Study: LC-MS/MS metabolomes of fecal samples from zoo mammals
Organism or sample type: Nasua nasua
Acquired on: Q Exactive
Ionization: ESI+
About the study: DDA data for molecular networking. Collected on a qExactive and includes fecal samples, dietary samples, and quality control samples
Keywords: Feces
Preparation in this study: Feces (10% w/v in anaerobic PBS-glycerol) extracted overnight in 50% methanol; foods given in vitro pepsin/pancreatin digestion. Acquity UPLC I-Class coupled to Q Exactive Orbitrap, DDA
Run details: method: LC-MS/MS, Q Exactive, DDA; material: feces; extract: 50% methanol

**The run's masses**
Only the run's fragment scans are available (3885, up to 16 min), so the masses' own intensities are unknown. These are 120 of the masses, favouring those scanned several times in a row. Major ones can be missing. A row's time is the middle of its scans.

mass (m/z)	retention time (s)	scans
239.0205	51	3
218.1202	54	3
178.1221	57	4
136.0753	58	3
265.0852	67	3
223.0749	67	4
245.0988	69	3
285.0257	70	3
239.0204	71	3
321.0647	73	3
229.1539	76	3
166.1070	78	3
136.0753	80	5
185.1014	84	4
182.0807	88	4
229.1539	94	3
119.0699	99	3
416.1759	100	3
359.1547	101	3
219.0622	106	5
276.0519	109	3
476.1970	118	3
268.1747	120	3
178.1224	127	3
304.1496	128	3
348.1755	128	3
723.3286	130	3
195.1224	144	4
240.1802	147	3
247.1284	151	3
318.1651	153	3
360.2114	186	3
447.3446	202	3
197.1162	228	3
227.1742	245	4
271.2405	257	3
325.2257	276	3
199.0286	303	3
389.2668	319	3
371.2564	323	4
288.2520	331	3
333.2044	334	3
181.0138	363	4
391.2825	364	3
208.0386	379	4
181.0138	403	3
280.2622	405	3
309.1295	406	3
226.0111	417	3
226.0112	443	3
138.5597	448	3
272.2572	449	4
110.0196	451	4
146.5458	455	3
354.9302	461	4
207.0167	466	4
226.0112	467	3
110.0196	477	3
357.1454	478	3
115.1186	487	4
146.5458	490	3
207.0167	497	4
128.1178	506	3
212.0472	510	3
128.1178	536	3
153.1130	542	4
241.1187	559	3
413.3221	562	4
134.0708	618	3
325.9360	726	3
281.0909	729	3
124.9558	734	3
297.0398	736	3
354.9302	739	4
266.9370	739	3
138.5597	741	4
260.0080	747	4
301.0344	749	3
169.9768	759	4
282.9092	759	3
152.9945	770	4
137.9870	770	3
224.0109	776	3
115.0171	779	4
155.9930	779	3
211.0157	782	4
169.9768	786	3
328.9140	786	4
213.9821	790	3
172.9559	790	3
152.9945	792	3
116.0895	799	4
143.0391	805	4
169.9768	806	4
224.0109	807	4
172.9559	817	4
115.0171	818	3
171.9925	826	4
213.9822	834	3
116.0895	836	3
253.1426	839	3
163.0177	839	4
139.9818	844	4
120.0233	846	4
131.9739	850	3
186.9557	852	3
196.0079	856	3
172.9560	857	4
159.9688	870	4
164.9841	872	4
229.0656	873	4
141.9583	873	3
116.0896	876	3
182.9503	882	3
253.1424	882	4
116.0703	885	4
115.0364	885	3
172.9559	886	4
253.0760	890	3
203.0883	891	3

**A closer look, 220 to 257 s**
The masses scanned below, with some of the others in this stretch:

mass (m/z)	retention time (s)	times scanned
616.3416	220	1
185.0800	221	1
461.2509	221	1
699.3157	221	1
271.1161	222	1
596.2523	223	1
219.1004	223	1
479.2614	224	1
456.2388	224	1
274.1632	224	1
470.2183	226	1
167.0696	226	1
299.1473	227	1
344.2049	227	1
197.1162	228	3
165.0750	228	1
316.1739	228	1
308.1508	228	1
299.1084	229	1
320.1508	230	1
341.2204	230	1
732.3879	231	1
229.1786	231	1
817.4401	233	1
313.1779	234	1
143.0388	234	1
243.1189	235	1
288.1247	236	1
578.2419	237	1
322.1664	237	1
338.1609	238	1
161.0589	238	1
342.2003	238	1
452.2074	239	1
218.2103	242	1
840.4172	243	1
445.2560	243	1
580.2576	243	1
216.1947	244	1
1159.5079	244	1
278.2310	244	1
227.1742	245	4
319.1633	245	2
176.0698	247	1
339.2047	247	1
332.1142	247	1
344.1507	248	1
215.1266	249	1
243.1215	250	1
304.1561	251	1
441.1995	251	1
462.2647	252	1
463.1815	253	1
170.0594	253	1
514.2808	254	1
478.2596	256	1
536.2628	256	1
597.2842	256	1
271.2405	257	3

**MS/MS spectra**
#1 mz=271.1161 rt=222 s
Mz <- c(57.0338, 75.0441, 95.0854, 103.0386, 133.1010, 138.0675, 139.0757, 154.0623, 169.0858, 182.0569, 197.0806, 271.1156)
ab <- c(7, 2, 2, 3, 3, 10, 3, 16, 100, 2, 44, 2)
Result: Tentatively [2-(3,4,5-trimethoxyphenyl)-1,3-dioxolan-4-yl]methanol, COc1cc(C2OCC(CO)O2)cc(OC)c1OC (C13H18O6, [M+H]+).
Peak formulas, by exact mass:
- 57.0338 = C3H5O+
- 138.0675 = C8H10O2+•
- 154.0623 = C8H10O3+•
- 169.0858 = C9H13O3+
- 197.0806 = C10H13O4+ (loss of C3H6O2)
- 271.1156 = C13H19O6+ (precursor)
Structure candidates for C13H18O6 [M+H]+, most likely first:
- [2-(3,4,5-trimethoxyphenyl)-1,3-dioxolan-4-yl]methanol, COc1cc(C2OCC(CO)O2)cc(OC)c1OC 56%
- none of these 44%

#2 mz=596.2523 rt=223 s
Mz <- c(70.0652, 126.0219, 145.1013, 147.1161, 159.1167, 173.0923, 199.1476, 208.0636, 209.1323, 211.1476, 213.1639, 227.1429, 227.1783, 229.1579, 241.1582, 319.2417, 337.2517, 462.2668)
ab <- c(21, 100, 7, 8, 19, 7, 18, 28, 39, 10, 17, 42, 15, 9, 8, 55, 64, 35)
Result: C26H46NO10S2+; most likely C26H45NO10S2 as [M+H]+. No structure assigned.
Peak formulas, by exact mass:
- 70.0652 = C4H8N+
- 126.0219 = C2H8NO3S+
- 145.1013 = C11H13+
- 147.1161 = C11H15+
- 159.1167 = C12H15+
- 199.1476 = C15H19+
- 208.0636 = C7H14NO4S+
- 209.1323 = C16H17+
- 211.1476 = C16H19+
- 213.1639 = C16H21+
- 227.1429 = C16H19O+
- 227.1783 = C17H23+
- 229.1579 = C16H21O+
- 241.1582 = C17H21O+
- 319.2417 = C24H31+
- 337.2517 = C24H33O+
Structure candidates for C26H45NO10S2 [M+H]+, most likely first:
- CC(CCC(=O)NCCS(=O)(=O)O)C1CCC2C3C(OS(=O)(=O)O)CC4CC(O)CCC4(C)C3CC(O)C12C 10%
- 3-Sulfocholyltaurine, CC(CCC(=O)NCCS(=O)(=O)O)C1CCC2C3C(O)CC4CC(OS(=O)(=O)O)CCC4(C)C3CC(O)C12C 7%
- none of these 83%

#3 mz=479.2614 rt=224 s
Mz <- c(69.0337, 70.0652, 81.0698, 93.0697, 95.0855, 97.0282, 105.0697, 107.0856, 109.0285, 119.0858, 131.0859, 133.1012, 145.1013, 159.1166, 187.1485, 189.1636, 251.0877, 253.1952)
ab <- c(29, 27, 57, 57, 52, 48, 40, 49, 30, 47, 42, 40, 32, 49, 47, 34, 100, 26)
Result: Fragments with one fitting formula: 159.1166 C12H15+, 145.1013 C11H13+, 133.1012 C10H13+, 131.0859 C10H11+, 119.0858 C9H11+, 109.0285 C6H5O2+, 107.0856 C8H11+, 105.0697 C8H9+, 97.0282 C5H5O2+, 95.0855 C7H11+, 93.0697 C7H9+, 81.0698 C6H9+, 70.0652 C4H8N+, 69.0337 C4H5O+. Often a marker: 70.0652 (proline immonium); isomers are possible.

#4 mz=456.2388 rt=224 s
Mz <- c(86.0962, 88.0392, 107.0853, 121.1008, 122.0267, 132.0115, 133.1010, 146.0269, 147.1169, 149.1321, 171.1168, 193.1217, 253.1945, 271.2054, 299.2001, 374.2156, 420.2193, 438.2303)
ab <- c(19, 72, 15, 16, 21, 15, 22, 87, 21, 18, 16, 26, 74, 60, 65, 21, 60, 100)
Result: C23H38NO6S+; most likely C23H37NO6S as [M+H]+. No structure assigned.
Peak formulas, by exact mass:
- 86.0962 = C5H12N+
- 88.0392 = C3H6NO2+
- 107.0853 = C8H11+
- 121.1008 = C9H13+
- 122.0267 = C3H8NO2S+
- 132.0115 = C4H6NO2S+
- 133.1010 = C10H13+
- 146.0269 = C5H8NO2S+
- 147.1169 = C11H15+
- 149.1321 = C11H17+
- 171.1168 = C13H15+
- 193.1217 = C12H17O2+
- 253.1945 = C19H25+
- 271.2054 = C19H27O+
- 299.2001 = C20H27O2+
- 374.2156 = C22H32NO2S+
- 420.2193 = C23H34NO4S+ (loss of 2 H2O)
- 438.2303 = C23H36NO5S+ (loss of H2O)

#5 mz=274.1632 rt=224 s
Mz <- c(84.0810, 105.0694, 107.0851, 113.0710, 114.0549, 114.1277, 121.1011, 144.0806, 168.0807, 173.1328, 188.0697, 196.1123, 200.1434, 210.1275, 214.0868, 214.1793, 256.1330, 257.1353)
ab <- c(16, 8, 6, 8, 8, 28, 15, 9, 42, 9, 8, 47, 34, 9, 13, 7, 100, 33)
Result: Best ion formula, uncertain: C13H24NO5+. This scan alone may not settle the call.

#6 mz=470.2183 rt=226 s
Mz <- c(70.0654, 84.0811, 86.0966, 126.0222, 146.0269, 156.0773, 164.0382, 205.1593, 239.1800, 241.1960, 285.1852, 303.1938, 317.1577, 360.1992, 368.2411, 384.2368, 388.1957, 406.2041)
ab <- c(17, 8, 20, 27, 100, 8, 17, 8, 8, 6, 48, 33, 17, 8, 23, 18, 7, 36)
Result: Best ion formula, uncertain: C23H36NO7S+.
Peak formulas, by exact mass:
- 70.0654 = C4H8N+
- 84.0811 = C5H10N+
- 86.0966 = C5H12N+
- 126.0222 = C2H8NO3S+
- 146.0269 = C5H8NO2S+
- 164.0382 = C5H10NO3S+
- 205.1593 = C14H21O+
- 239.1800 = C18H23+
- 241.1960 = C18H25+
- 285.1852 = C19H25O2+
- 317.1577 = C19H25O2S+
- 360.1992 = C21H30NO2S+
- 384.2368 = C20H34NO6+ (loss of C3H2OS)
- 406.2041 = C22H32NO4S+ (loss of CH2O2 + H2O)

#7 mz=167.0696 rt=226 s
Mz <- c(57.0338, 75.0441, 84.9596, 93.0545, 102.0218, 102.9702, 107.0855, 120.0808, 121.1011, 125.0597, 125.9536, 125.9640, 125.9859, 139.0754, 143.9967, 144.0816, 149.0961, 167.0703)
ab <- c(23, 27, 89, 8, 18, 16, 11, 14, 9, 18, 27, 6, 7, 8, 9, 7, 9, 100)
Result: Losses from the precursor: C2H2O to 125.0597. Fragments with one fitting formula: 125.0597 C7H9O2+, 107.0855 C8H11+, 93.0545 C3H9O3+, 75.0441 C3H7O2+, 57.0338 C3H5O+.

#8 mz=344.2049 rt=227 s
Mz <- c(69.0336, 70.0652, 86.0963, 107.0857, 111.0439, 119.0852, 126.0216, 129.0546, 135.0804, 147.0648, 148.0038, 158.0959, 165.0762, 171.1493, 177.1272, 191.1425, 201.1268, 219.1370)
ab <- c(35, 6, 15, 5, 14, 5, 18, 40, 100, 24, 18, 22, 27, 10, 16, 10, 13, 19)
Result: Best ion formula, uncertain: C17H30NO6+.
Peak formulas, by exact mass:
- 69.0336 = C4H5O+
- 70.0652 = C4H8N+
- 86.0963 = C5H12N+
- 107.0857 = C8H11+
- 111.0439 = C6H7O2+
- 119.0852 = C9H11+
- 129.0546 = C6H9O3+
- 135.0804 = C9H11O+
- 147.0648 = C6H11O4+
- 158.0959 = C11H12N+
- 165.0762 = C6H13O5+
- 177.1272 = C12H17O+
- 191.1425 = C13H19O+
- 201.1268 = C14H17O+
- 219.1370 = C14H19O2+

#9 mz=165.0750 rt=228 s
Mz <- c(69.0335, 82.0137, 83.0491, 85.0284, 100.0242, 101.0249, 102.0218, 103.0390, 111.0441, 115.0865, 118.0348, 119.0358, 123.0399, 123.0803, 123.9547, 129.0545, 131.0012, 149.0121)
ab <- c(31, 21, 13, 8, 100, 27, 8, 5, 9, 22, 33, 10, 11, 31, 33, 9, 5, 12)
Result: C6H13O5+; most likely C6H12O5 as [M+H]+. No structure assigned. Much of the strong signal is not assigned to this ion.

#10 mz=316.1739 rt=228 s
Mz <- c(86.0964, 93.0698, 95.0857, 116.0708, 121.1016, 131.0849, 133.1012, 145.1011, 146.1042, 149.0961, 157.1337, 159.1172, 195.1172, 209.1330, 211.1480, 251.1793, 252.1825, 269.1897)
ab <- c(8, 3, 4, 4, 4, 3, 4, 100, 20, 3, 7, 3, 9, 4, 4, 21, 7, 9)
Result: Best ion formula, uncertain: C15H26NO6+.
Peak formulas, by exact mass:
- 95.0857 = C7H11+
- 133.1012 = C10H13+
- 145.1011 = C11H13+

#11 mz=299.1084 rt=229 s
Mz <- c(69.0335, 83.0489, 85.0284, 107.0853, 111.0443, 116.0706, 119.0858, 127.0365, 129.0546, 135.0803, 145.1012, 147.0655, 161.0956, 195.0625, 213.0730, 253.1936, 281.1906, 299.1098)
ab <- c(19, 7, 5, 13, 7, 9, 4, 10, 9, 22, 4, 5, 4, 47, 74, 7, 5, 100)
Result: Tentatively 3R-[3R-(3R-Hydroxybutyryloxy)-butyryloxy)buteric acid, CC(O)CC(=O)OC(C)CC(=O)OC(C)CC(=O)O (C12H20O7, [M+Na]+).
Peak formulas, by exact mass:
- 69.0335 = C4H5O+
- 83.0489 = C5H7O+
- 85.0284 = C4H5O2+
- 107.0853 = C8H11+
- 111.0443 = C6H7O2+
- 119.0858 = C9H11+
- 127.0365 = C4H8NaO3+
- 129.0546 = C6H9O3+
- 135.0803 = C9H11O+
- 145.1012 = C11H13+
- 147.0655 = C6H11O4+
- 161.0956 = C11H13O+
- 195.0625 = C8H12NaO4+
- 213.0730 = C8H14NaO5+ (loss of C4H6O2)
- 299.1098 = C12H20NaO7+ (precursor)
Structure candidates for C12H20O7 [M+Na]+, most likely first:
- 3R-[3R-(3R-Hydroxybutyryloxy)-butyryloxy)buteric acid, CC(O)CC(=O)OC(C)CC(=O)OC(C)CC(=O)O 69%
- none of these 31%

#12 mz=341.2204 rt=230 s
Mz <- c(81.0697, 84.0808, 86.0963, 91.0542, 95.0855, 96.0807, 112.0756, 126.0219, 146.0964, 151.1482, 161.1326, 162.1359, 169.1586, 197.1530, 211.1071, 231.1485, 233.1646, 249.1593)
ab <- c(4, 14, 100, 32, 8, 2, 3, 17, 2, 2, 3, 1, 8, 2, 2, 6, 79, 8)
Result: C21H29N2O2+; most likely C21H28N2O2 as [M+H]+. No structure assigned.
Peak formulas, by exact mass:
- 81.0697 = C6H9+
- 84.0808 = C5H10N+
- 86.0963 = C5H12N+
- 91.0542 = C7H7+
- 95.0855 = C7H11+
- 169.1586 = C11H21O+
- 231.1485 = C14H19N2O+
- 233.1646 = C14H21N2O+
- 249.1593 = C14H21N2O2+ (loss of C7H8)

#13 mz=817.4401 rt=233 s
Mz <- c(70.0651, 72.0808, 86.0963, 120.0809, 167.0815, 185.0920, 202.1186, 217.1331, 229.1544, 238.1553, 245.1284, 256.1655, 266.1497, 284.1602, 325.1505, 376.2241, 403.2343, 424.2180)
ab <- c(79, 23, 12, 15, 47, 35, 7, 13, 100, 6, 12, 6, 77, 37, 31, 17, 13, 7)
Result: Fragments with one fitting formula: 167.0815 C8H11N2O2+, 120.0809 C8H10N+, 86.0963 C5H12N+, 72.0808 C4H10N+, 70.0651 C4H8N+. Often a marker: 120.0809 (phenylalanine immonium), 70.0651 (proline immonium); isomers are possible.

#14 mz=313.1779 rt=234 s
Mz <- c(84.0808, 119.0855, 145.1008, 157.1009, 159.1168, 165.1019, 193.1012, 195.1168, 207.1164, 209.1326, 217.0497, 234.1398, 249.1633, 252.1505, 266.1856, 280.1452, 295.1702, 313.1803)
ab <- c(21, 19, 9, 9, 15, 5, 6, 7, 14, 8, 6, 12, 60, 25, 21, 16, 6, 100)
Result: Losses from the precursor: CH2O2 + H2O to 249.1633. Fragments with one fitting formula: 159.1168 C12H15+, 157.1009 C12H13+, 145.1008 C11H13+, 119.0855 C9H11+, 84.0808 C5H10N+. Often a marker: 84.0808 (lysine or pipecolate immonium); isomers are possible.

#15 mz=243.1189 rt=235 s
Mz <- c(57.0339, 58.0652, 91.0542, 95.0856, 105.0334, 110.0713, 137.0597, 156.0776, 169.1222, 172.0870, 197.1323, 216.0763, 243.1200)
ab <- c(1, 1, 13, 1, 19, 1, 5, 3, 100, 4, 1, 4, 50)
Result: Candidate ion formulas, none certain: C10H20NaO5+, score 0.13. Fragments with one fitting formula: 91.0542 C7H7+.

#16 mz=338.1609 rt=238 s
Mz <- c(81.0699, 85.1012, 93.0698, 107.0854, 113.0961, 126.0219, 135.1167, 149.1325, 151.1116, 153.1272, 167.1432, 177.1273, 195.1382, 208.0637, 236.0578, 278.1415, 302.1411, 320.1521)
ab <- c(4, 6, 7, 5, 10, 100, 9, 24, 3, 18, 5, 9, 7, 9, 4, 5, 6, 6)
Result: Best ion formula, uncertain: C14H28NO6S+.
Peak formulas, by exact mass:
- 85.1012 = C6H13+
- 93.0698 = C7H9+
- 107.0854 = C8H11+
- 113.0961 = C7H13O+
- 126.0219 = C2H8NO3S+
- 135.1167 = C10H15+
- 149.1325 = C11H17+
- 153.1272 = C10H17O+
- 167.1432 = C11H19O+
- 177.1273 = C12H17O+
- 195.1382 = C12H19O2+
- 208.0637 = C7H14NO4S+
- 278.1415 = C12H24NO4S+ (loss of C2H4O2)
- 302.1411 = C14H24NO4S+ (loss of 2 H2O)
- 320.1521 = C14H26NO5S+ (loss of H2O)

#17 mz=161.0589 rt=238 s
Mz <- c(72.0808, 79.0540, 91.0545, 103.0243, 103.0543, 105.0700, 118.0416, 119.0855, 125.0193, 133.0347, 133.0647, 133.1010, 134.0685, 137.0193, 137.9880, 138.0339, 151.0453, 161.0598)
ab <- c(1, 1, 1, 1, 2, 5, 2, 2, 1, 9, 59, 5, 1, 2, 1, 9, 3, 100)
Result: Best ion formula, uncertain: C10H9O2+. The call may need more than this one scan.
Peak formulas, by exact mass:
- 105.0700 = C8H9+ (loss of C2O2)
- 133.0647 = C9H9O+ (loss of CO)
- 161.0598 = C10H9O2+ (precursor)

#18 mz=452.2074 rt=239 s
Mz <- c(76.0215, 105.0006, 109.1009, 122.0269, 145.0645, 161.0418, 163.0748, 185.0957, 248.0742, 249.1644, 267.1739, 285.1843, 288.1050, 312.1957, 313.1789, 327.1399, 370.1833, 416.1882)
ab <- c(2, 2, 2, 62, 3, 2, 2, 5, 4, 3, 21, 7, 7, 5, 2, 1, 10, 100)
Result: C23H34NO6S+; most likely C23H33NO6S as [M+H]+. No structure assigned.
Peak formulas, by exact mass:
- 122.0269 = C3H8NO2S+
- 185.0957 = C13H13O+
- 267.1739 = C19H23O+
- 285.1843 = C19H25O2+
- 288.1050 = C16H18NO2S+
- 312.1957 = C20H26NO2+
- 370.1833 = C22H28NO2S+
- 416.1882 = C23H30NO4S+ (loss of 2 H2O)

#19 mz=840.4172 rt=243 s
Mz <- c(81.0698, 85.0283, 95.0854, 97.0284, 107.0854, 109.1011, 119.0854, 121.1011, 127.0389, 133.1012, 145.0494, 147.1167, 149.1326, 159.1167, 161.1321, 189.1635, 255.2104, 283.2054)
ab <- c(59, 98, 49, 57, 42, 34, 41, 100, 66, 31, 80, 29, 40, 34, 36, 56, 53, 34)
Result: Fragments with one fitting formula: 161.1321 C12H17+, 159.1167 C12H15+, 149.1326 C11H17+, 147.1167 C11H15+, 133.1012 C10H13+, 127.0389 C6H7O3+, 121.1011 C9H13+, 119.0854 C9H11+, 109.1011 C8H13+, 107.0854 C8H11+, 97.0284 C5H5O2+, 95.0854 C7H11+, 85.0283 C4H5O2+, 81.0698 C6H9+.

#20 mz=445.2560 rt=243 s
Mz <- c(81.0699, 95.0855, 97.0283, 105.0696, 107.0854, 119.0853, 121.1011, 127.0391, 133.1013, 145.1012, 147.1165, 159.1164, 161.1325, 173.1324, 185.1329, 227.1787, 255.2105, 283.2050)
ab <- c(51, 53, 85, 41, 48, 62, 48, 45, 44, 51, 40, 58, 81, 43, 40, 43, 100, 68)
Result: Losses from the precursor: C6H10O5 to 283.2050. Fragments with one fitting formula: 173.1324 C13H17+, 161.1325 C12H17+, 159.1164 C12H15+, 147.1165 C11H15+, 145.1012 C11H13+, 133.1013 C10H13+, 127.0391 C6H7O3+, 121.1011 C9H13+, 119.0853 C9H11+, 107.0854 C8H11+, 105.0696 C8H9+, 97.0283 C5H5O2+, 95.0855 C7H11+, 81.0699 C6H9+.

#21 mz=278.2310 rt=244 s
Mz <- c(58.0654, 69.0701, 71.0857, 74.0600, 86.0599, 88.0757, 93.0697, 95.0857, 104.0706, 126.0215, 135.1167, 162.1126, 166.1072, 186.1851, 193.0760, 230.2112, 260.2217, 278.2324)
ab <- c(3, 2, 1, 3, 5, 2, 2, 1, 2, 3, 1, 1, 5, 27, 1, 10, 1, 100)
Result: C14H32NO4+; most likely C14H31NO4 as [M+H]+. No structure assigned. Likely class: Organonitrogen compounds.
Peak formulas, by exact mass:
- 58.0654 = C3H8N+
- 69.0701 = C5H9+
- 74.0600 = C3H8NO+
- 86.0599 = C4H8NO+
- 88.0757 = C4H10NO+
- 93.0697 = C7H9+
- 104.0706 = C4H10NO2+
- 166.1072 = C6H16NO4+
- 186.1851 = C11H24NO+ (loss of C3H8O3)
- 230.2112 = C13H28NO2+ (loss of CH4O2)
- 278.2324 = C14H32NO4+ (precursor)
Structure candidates for C14H31NO4 [M+H]+, most likely first:
- CCCCCCCC[N+]([O-])(CCO)CCOCCO (in silico) 18%
- 3-[2,3-dihydroxypropyl(octyl)amino]propane-1,2-diol, CCCCCCCCN(CC(O)CO)CC(O)CO 4%
- none of these 78%

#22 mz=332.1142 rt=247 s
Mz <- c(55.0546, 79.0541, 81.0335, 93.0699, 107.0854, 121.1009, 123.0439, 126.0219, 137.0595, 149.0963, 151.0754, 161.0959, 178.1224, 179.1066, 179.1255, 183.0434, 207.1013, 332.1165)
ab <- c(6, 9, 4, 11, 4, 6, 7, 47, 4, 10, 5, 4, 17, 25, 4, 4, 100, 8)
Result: Candidate ion formulas, none certain: C14H22NO6S+, score 0.34. Fragments with one fitting formula: 149.0963 C10H13O+, 123.0439 C7H7O2+, 121.1009 C9H13+, 93.0699 C7H9+, 79.0541 C6H7+, 55.0546 C4H7+.

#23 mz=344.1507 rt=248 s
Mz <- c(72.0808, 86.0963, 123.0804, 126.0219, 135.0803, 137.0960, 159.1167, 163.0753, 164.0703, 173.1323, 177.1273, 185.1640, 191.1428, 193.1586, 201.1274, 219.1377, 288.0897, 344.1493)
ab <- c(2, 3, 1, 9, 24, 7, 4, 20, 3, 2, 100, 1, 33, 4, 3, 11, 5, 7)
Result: Best ion formula, uncertain: C16H26NO5S+. This scan alone may not settle the call.
Peak formulas, by exact mass:
- 126.0219 = C2H8NO3S+
- 135.0803 = C9H11O+
- 137.0960 = C9H13O+
- 159.1167 = C12H15+
- 163.0753 = C10H11O2+
- 177.1273 = C12H17O+
- 191.1428 = C13H19O+
- 219.1377 = C14H19O2+
- 288.0897 = C12H18NO5S+ (loss of C4H8)
- 344.1493 = C16H26NO5S+ (precursor)

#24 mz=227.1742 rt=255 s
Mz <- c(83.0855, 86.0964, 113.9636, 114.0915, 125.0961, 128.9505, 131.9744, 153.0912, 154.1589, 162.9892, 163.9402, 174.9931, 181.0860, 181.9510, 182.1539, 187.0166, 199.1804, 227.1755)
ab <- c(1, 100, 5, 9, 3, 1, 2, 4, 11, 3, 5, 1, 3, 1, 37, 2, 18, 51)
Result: Ion formula C12H23N2O2+; adduct and structure open. Likely class: Carboxylic acids and derivatives.
Peak formulas, by exact mass:
- 86.0964 = C5H12N+
- 114.0915 = C6H12NO+
- 153.0912 = C9H13O2+ (loss of C3H10N2)
- 154.1589 = C10H20N+ (loss of C2H3NO2)
- 182.1539 = C11H20NO+ (loss of CH3NO)
- 199.1804 = C11H23N2O+ (loss of CO)
- 227.1755 = C12H23N2O2+ (precursor)

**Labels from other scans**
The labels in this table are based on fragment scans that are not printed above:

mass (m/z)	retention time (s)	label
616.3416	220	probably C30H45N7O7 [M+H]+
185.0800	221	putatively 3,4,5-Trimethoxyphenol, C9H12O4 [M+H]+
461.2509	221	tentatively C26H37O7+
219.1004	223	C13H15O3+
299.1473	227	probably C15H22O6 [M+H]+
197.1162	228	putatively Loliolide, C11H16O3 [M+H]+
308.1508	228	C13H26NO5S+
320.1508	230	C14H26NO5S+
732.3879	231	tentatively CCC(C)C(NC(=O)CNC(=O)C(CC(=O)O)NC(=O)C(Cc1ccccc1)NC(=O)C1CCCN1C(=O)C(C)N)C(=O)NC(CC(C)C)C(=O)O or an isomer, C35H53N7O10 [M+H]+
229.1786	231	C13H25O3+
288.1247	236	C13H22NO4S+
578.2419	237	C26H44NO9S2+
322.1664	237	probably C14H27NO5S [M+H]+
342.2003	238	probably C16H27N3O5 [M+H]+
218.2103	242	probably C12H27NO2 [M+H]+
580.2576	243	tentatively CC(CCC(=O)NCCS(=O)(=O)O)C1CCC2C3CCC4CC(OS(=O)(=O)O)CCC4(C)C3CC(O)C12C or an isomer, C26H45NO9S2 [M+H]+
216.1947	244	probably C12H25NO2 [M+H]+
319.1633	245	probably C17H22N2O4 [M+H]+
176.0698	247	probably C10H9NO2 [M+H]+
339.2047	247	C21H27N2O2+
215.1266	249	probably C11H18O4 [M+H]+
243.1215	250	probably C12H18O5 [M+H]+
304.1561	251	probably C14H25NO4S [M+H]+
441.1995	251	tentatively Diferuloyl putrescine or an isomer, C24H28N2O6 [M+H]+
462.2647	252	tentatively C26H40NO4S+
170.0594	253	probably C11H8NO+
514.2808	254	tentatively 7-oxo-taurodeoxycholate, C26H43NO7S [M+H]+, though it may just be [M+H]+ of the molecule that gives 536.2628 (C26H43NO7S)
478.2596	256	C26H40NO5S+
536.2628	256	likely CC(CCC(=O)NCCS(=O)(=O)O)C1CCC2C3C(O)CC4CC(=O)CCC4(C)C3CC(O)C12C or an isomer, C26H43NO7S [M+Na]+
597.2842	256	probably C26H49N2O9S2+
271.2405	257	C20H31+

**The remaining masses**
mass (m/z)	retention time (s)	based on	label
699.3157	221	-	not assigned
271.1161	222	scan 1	tentatively [2-(3,4,5-trimethoxyphenyl)-1,3-dioxolan-4-yl]methanol, C13H18O6 [M+H]+
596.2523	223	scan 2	probably C26H45NO10S2 [M+H]+
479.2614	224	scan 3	not assigned
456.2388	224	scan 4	probably C23H37NO6S [M+H]+
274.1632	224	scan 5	tentatively C13H24NO5+
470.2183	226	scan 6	tentatively C23H36NO7S+
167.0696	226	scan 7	not assigned
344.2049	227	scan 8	tentatively C17H30NO6+
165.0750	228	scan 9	probably C6H12O5 [M+H]+ (the spectrum may be mixed)
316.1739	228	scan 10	tentatively C15H26NO6+
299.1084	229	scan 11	tentatively 3R-[3R-(3R-Hydroxybutyryloxy)-butyryloxy)buteric acid, C12H20O7 [M+Na]+
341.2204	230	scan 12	probably C21H28N2O2 [M+H]+
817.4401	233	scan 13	not assigned
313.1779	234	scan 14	not assigned
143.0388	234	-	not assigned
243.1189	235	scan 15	not assigned
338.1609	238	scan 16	tentatively C14H28NO6S+
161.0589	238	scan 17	tentatively C10H9O2+
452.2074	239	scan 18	probably C23H33NO6S [M+H]+
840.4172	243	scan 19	not assigned
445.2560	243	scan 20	not assigned
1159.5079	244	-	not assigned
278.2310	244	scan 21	probably C14H31NO4 [M+H]+
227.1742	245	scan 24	C12H23N2O2+
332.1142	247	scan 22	not assigned
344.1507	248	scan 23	tentatively C16H26NO5S+
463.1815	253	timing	probably [M+Na]+ of the molecule that gives 441.1995 (tentatively Diferuloyl putrescine or an isomer)

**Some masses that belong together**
- At 251 s, 2 masses probably come from one molecule, tentatively Diferuloyl putrescine or an isomer (C24H28N2O6): 441.1995 [M+H]+ and 463.1815 [M+Na]+.